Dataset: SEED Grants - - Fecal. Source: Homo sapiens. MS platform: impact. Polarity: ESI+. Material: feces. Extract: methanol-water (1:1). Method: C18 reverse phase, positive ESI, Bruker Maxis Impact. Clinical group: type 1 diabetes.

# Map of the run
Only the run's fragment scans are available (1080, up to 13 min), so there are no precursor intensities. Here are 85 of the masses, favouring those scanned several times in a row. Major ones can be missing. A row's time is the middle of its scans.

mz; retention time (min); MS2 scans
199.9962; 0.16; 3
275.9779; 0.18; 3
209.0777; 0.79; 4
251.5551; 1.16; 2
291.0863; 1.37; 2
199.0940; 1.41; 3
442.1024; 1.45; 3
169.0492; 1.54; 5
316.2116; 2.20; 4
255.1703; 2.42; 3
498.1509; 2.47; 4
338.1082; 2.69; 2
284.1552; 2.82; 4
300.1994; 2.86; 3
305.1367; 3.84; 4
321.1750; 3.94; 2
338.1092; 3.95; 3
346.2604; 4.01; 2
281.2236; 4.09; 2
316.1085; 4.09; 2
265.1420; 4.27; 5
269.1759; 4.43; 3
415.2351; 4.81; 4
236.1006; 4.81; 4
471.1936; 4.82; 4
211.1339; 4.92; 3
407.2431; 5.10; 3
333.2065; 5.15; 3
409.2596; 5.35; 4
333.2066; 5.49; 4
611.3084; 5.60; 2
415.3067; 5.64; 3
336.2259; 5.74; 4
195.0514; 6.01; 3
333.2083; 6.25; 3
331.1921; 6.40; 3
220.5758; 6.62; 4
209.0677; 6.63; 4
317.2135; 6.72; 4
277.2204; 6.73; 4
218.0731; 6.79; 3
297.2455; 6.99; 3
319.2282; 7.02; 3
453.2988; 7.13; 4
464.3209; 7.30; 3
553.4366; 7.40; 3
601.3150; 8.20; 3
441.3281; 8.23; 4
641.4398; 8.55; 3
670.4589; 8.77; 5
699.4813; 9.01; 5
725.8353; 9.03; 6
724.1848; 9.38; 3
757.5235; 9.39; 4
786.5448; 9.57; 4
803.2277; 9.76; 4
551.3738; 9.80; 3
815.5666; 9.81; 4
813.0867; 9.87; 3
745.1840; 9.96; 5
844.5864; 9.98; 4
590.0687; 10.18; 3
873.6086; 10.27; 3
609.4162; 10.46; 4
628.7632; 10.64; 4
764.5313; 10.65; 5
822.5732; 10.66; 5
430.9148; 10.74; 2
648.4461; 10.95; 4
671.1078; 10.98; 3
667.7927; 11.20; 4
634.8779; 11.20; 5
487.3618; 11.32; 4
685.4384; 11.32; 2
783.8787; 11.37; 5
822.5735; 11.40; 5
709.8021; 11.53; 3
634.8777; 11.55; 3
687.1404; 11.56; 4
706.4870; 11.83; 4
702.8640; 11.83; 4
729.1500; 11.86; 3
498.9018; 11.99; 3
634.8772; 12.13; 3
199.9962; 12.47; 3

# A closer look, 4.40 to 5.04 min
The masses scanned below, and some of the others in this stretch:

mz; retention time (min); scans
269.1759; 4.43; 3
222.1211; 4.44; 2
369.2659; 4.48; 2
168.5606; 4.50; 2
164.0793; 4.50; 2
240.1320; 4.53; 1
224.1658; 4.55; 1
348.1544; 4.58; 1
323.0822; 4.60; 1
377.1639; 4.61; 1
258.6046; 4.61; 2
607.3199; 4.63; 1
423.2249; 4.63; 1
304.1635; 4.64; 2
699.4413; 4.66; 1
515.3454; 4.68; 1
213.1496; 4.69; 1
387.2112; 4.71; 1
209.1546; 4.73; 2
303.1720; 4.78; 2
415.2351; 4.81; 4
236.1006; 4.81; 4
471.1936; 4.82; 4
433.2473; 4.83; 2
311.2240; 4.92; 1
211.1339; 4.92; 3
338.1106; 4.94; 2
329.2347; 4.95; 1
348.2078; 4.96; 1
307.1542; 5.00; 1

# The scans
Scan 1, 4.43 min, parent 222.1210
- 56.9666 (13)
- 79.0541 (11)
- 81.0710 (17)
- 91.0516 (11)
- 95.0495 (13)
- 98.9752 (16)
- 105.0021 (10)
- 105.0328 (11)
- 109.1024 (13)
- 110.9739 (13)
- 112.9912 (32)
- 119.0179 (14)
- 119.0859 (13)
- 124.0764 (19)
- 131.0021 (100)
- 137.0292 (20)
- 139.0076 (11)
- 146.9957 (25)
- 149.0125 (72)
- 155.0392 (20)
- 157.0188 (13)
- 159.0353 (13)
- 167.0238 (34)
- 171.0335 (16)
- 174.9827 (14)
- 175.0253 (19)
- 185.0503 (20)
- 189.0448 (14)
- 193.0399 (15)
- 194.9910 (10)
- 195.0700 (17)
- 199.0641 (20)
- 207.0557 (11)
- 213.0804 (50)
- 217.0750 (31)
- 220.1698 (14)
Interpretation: Small ions: 81.0710 C6H9+.

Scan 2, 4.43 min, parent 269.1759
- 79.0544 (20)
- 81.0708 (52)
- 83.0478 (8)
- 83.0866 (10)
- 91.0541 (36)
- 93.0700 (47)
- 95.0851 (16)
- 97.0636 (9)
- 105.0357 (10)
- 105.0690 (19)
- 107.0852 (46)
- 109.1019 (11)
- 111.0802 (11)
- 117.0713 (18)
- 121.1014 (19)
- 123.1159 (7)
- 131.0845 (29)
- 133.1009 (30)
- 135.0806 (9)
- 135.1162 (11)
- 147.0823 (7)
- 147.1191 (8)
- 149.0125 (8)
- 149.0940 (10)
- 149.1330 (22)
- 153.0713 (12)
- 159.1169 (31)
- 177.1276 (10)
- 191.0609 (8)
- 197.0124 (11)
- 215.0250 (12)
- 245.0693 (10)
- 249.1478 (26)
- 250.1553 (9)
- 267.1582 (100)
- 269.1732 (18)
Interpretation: Tentative composition C15H25O4+. This scan alone may not settle the call. Estimated probability 0.77.
Fragment ions:
79.0544: C6H7+
81.0708: C6H9+
83.0478: C5H7O+
83.0866: C6H11+
91.0541: C7H7+
93.0700: C7H9+
95.0851: C7H11+
97.0636: C6H9O+
105.0690: C8H9+
107.0852: C8H11+
109.1019: C8H13+
111.0802: C7H11O+
117.0713: C9H9+
121.1014: C9H13+
123.1159: C9H15+
131.0845: C10H11+
133.1009: C10H13+
135.0806: C9H11O+
135.1162: C10H15+
147.0823: C10H11O+
149.1330: C11H17+
153.0713: C12H9+
159.1169: C12H15+
177.1276: C12H17O+
269.1732: C15H25O4+ precursor

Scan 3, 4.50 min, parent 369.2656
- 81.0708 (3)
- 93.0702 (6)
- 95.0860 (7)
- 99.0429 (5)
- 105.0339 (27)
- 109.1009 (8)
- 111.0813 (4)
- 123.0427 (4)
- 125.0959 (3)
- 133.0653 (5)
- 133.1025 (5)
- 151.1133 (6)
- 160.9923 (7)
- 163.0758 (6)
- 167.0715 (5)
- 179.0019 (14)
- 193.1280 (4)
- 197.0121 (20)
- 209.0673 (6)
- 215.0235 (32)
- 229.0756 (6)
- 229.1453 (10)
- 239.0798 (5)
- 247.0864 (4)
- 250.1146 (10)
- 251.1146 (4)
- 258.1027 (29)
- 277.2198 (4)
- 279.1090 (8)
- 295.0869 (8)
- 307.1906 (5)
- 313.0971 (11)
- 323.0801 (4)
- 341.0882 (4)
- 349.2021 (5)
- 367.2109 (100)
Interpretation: Tentative composition C21H37O5+. This scan alone may not settle the call. Some main peaks are unassigned, so the spectrum may be mixed.

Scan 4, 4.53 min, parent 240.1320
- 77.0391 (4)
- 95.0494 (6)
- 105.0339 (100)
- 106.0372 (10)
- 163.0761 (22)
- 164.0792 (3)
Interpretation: Formula candidates: C11H18N3O3+ 0.09.

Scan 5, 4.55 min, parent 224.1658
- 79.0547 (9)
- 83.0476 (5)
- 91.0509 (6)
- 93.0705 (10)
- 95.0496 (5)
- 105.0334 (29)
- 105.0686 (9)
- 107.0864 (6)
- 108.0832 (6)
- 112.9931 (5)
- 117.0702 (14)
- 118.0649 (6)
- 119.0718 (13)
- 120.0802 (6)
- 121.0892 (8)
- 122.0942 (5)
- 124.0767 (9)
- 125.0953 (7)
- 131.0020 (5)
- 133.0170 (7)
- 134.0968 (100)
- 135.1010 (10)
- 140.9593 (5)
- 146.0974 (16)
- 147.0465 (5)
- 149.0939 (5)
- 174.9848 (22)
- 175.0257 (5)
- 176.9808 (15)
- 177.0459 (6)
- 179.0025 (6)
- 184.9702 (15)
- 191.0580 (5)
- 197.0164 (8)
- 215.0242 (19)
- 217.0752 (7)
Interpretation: Ion C13H22NO2+, likely [M+H]+ of C13H21NO2; structure open. Estimated probability 0.71.
Fragment ions:
79.0547: C6H7+
83.0476: C5H7O+
93.0705: C7H9+
95.0496: C6H7O+
105.0334: C7H5O+
105.0686: C8H9+
107.0864: C8H11+
117.0702: C9H9+
118.0649: C8H8N+
120.0802: C8H10N+
124.0767: C7H10NO+
125.0953: C8H13O+
134.0968: C9H12N+
146.0974: C10H12N+

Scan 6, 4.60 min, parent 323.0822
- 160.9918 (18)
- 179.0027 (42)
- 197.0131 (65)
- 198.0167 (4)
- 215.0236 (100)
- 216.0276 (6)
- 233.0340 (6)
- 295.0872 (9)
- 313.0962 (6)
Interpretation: Formula candidates: C13H15N4O4S+ 0.42.

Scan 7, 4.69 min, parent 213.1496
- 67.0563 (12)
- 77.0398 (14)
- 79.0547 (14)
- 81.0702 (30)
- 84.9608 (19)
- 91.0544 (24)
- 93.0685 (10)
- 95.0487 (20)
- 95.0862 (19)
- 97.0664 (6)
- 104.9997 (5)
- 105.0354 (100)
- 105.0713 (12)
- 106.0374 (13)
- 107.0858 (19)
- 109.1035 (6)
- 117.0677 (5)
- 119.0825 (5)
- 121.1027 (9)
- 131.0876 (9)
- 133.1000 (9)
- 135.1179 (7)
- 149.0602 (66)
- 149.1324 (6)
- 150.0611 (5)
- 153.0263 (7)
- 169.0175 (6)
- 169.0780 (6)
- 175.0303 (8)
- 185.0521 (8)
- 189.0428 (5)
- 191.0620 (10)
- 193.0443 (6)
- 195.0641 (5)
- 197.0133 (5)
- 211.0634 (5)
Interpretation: Composition C12H21O3+; not identified further. Estimated probability 0.99.
Fragment ions:
67.0563: C5H7+
77.0398: C6H5+
79.0547: C6H7+
81.0702: C6H9+
91.0544: C7H7+
93.0685: C7H9+
95.0487: C6H7O+
95.0862: C7H11+
97.0664: C6H9O+
105.0354: C7H5O+
105.0713: C8H9+
107.0858: C8H11+
121.1027: C9H13+
131.0876: C10H11+
133.1000: C10H13+
135.1179: C10H15+
149.1324: C11H17+

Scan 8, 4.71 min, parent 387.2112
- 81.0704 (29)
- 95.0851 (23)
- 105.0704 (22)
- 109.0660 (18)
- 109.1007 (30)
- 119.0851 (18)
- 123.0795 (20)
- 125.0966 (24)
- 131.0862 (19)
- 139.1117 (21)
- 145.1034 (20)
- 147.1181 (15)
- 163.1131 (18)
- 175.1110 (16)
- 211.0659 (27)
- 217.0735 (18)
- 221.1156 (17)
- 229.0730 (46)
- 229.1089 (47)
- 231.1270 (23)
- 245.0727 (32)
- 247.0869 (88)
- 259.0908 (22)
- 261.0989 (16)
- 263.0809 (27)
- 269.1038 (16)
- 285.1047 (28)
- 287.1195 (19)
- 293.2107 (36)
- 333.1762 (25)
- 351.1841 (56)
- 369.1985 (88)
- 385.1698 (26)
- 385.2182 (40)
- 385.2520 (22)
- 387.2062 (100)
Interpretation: Precursor ion composition C22H28FN2O3+; no structure assigned.
Fragment ions:
81.0704: C6H9+
95.0851: C7H11+
109.1007: C8H13+
123.0795: C8H11O+
125.0966: C8H13O+
139.1117: C9H15O+
145.1034: C8H14FO+
175.1110: C12H15O+
211.0659: C13H8FN2+
221.1156: C13H17O3+
245.0727: C13H10FN2O2+
247.0869: C13H12FN2O2+
263.0809: C13H12FN2O3+
285.1047: C16H14FN2O2+
287.1195: C16H16FN2O2+
333.1762: C22H22FN2+
369.1985: C22H26FN2O2+
387.2062: C22H28FN2O3+ precursor

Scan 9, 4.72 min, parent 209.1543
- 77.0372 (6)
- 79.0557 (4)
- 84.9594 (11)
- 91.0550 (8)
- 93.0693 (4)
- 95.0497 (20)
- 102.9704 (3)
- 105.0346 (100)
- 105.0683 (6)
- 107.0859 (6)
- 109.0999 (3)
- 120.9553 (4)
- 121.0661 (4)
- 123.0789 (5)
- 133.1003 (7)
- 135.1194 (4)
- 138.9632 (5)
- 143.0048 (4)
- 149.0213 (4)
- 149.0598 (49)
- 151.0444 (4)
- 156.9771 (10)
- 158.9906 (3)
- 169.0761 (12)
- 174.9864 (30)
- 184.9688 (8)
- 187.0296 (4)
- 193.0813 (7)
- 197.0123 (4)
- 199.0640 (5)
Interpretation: Composition C13H21O2+; not identified further. Estimated probability 1.00.
Fragment ions:
77.0372: C6H5+
91.0550: C7H7+
93.0693: C7H9+
95.0497: C6H7O+
105.0346: C7H5O+
105.0683: C8H9+
107.0859: C8H11+
123.0789: C8H11O+
133.1003: C10H13+

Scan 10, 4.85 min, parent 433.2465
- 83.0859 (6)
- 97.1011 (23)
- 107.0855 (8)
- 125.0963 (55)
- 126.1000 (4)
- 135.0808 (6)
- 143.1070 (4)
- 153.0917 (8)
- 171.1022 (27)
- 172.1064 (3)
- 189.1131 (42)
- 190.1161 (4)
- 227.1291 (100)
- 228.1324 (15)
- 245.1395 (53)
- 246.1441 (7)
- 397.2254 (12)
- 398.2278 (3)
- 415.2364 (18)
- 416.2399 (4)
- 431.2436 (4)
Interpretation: Probably not a sample metabolite as such: magnesium adduct ion, MgC18H39N3O5S+. Estimated probability 0.54.

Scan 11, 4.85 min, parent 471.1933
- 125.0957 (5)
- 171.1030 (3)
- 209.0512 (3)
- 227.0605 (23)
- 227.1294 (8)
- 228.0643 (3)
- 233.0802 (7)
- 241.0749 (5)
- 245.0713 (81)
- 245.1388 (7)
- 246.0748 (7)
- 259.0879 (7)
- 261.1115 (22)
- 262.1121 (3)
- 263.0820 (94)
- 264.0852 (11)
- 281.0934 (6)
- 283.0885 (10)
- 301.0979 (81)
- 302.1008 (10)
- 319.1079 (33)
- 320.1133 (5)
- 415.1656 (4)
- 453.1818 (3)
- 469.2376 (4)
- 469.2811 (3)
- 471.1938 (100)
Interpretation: Formula candidates: C28H27N2O5+ 0.21.

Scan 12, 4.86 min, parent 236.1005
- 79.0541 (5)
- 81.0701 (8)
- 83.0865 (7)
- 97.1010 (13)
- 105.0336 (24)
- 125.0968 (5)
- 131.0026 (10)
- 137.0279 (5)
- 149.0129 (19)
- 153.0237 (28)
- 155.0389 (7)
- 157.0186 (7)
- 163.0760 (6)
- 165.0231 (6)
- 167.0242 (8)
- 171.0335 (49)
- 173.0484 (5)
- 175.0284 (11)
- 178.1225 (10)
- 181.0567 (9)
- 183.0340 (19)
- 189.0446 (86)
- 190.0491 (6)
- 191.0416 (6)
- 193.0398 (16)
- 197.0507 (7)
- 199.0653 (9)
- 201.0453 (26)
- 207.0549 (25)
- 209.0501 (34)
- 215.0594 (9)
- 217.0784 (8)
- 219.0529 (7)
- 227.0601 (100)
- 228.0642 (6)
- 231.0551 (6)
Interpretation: Small ions: 97.1010 C7H13+, 83.0865 C6H11+.

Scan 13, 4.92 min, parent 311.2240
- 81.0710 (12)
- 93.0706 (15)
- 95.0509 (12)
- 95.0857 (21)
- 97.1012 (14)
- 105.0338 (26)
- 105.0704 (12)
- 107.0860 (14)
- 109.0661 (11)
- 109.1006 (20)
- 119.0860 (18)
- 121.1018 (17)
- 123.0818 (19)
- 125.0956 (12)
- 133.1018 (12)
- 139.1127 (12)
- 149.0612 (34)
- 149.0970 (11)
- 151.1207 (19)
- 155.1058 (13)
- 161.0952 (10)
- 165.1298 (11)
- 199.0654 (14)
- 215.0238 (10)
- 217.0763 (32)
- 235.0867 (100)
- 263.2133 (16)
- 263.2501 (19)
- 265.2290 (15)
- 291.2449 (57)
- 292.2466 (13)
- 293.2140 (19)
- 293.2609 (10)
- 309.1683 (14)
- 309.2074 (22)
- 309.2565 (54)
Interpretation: Tentative composition C18H31O4+. Some main peaks are unassigned, so the spectrum may be mixed.

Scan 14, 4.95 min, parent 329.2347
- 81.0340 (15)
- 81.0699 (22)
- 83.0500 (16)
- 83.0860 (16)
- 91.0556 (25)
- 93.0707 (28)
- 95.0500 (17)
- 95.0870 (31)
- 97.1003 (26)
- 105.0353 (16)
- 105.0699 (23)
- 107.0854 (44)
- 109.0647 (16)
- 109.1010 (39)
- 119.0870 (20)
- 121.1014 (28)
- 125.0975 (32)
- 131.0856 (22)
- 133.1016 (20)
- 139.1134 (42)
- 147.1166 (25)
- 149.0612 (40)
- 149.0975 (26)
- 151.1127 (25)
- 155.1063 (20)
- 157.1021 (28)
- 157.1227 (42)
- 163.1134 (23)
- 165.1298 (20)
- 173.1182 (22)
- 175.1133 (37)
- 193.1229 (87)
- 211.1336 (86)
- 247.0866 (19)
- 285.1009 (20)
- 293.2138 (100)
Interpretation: Composition C18H33O5+; not identified further. This ion alone may not settle the call. Estimated probability 0.94.
Fragment ions:
81.0340: C5H5O+
81.0699: C6H9+
83.0500: C5H7O+
83.0860: C6H11+
91.0556: C7H7+
93.0707: C7H9+
95.0500: C6H7O+
95.0870: C7H11+
97.1003: C7H13+
105.0353: C7H5O+
105.0699: C8H9+
107.0854: C8H11+
109.0647: C7H9O+
109.1010: C8H13+
119.0870: C9H11+
121.1014: C9H13+
125.0975: C8H13O+
131.0856: C10H11+
133.1016: C10H13+
139.1134: C9H15O+
147.1166: C11H15+
149.0612: C9H9O2+
149.0975: C10H13O+
151.1127: C10H15O+
155.1063: C9H15O2+
157.1021: C12H13+
157.1227: C9H17O2+
163.1134: C11H15O+
173.1182: C9H17O3+
175.1133: C12H15O+
211.1336: C12H19O3+
293.2138: C18H29O3+

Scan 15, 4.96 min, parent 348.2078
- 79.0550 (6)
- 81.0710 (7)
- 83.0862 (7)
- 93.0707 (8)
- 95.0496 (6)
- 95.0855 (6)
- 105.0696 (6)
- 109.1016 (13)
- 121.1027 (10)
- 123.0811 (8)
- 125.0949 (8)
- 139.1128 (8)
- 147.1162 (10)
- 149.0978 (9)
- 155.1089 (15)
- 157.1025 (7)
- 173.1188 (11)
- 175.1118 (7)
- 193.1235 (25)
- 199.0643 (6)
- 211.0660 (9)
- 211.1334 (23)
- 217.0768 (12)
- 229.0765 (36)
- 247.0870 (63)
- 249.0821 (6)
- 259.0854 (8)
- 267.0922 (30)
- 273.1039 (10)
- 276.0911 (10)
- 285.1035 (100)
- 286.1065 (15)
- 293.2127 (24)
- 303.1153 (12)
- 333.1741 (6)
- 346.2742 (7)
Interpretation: Small ions: 121.1027 C9H13+, 93.0707 C7H9+, 83.0862 C6H11+, 81.0710 C6H9+, 79.0550 C6H7+.

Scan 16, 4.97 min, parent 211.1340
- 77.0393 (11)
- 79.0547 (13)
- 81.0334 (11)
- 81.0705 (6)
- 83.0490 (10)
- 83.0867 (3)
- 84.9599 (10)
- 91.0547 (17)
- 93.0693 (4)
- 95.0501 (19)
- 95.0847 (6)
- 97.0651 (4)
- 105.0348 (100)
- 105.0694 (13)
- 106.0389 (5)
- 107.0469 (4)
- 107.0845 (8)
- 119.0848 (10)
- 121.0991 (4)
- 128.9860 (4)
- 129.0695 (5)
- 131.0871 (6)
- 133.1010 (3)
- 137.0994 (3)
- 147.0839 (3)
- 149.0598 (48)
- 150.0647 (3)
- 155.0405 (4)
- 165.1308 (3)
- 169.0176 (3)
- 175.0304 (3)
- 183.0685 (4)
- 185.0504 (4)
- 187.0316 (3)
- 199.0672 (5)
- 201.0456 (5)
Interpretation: Ion C12H19O3+, likely [M+H]+ of C12H18O3; structure open. Estimated probability 0.81.
Fragment ions:
77.0393: C6H5+
79.0547: C6H7+
81.0334: C5H5O+
81.0705: C6H9+
83.0490: C5H7O+
91.0547: C7H7+
95.0501: C6H7O+
95.0847: C7H11+
105.0348: C7H5O+
105.0694: C8H9+
107.0845: C8H11+
119.0848: C9H11+
129.0695: C10H9+
131.0871: C10H11+
149.0598: C9H9O2+

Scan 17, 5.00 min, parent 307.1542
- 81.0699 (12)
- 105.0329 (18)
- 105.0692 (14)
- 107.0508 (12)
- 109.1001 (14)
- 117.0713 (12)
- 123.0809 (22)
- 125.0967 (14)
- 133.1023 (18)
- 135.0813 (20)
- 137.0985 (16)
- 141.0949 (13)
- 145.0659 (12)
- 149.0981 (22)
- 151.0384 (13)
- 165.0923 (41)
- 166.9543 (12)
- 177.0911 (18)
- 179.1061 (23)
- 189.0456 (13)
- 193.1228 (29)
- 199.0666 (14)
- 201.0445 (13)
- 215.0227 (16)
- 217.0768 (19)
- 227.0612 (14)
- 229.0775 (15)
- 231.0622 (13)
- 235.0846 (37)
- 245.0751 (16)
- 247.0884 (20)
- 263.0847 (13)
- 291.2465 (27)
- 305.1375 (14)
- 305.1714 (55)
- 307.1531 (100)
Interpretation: Tentative composition C17H23O5+.

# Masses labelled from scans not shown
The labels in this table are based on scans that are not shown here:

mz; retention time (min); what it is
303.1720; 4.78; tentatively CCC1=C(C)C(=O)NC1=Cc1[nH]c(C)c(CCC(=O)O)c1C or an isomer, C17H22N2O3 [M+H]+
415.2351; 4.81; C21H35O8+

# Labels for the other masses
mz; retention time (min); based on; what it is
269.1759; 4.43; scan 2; tentatively C15H25O4+
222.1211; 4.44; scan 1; unlabelled
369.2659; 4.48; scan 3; tentatively C21H37O5+ (the spectrum may be mixed)
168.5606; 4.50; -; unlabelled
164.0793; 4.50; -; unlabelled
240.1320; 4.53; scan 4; unlabelled
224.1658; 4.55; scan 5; probably C13H21NO2 [M+H]+
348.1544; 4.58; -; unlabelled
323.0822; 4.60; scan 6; unlabelled
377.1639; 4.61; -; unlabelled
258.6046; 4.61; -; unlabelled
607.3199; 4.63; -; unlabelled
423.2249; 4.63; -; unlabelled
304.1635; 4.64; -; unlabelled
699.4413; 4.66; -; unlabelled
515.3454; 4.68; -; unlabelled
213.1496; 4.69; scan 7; C12H21O3+
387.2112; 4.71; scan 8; C22H28FN2O3+
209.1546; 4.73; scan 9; C13H21O2+
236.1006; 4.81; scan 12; unlabelled
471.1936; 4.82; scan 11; unlabelled
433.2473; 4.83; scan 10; probably a magnesium adduct ion
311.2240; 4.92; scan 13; tentatively C18H31O4+ (the spectrum may be mixed)
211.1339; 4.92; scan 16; probably C12H18O3 [M+H]+
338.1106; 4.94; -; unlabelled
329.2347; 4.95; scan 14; probably C18H33O5+
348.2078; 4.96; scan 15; unlabelled
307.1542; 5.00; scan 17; tentatively C17H23O5+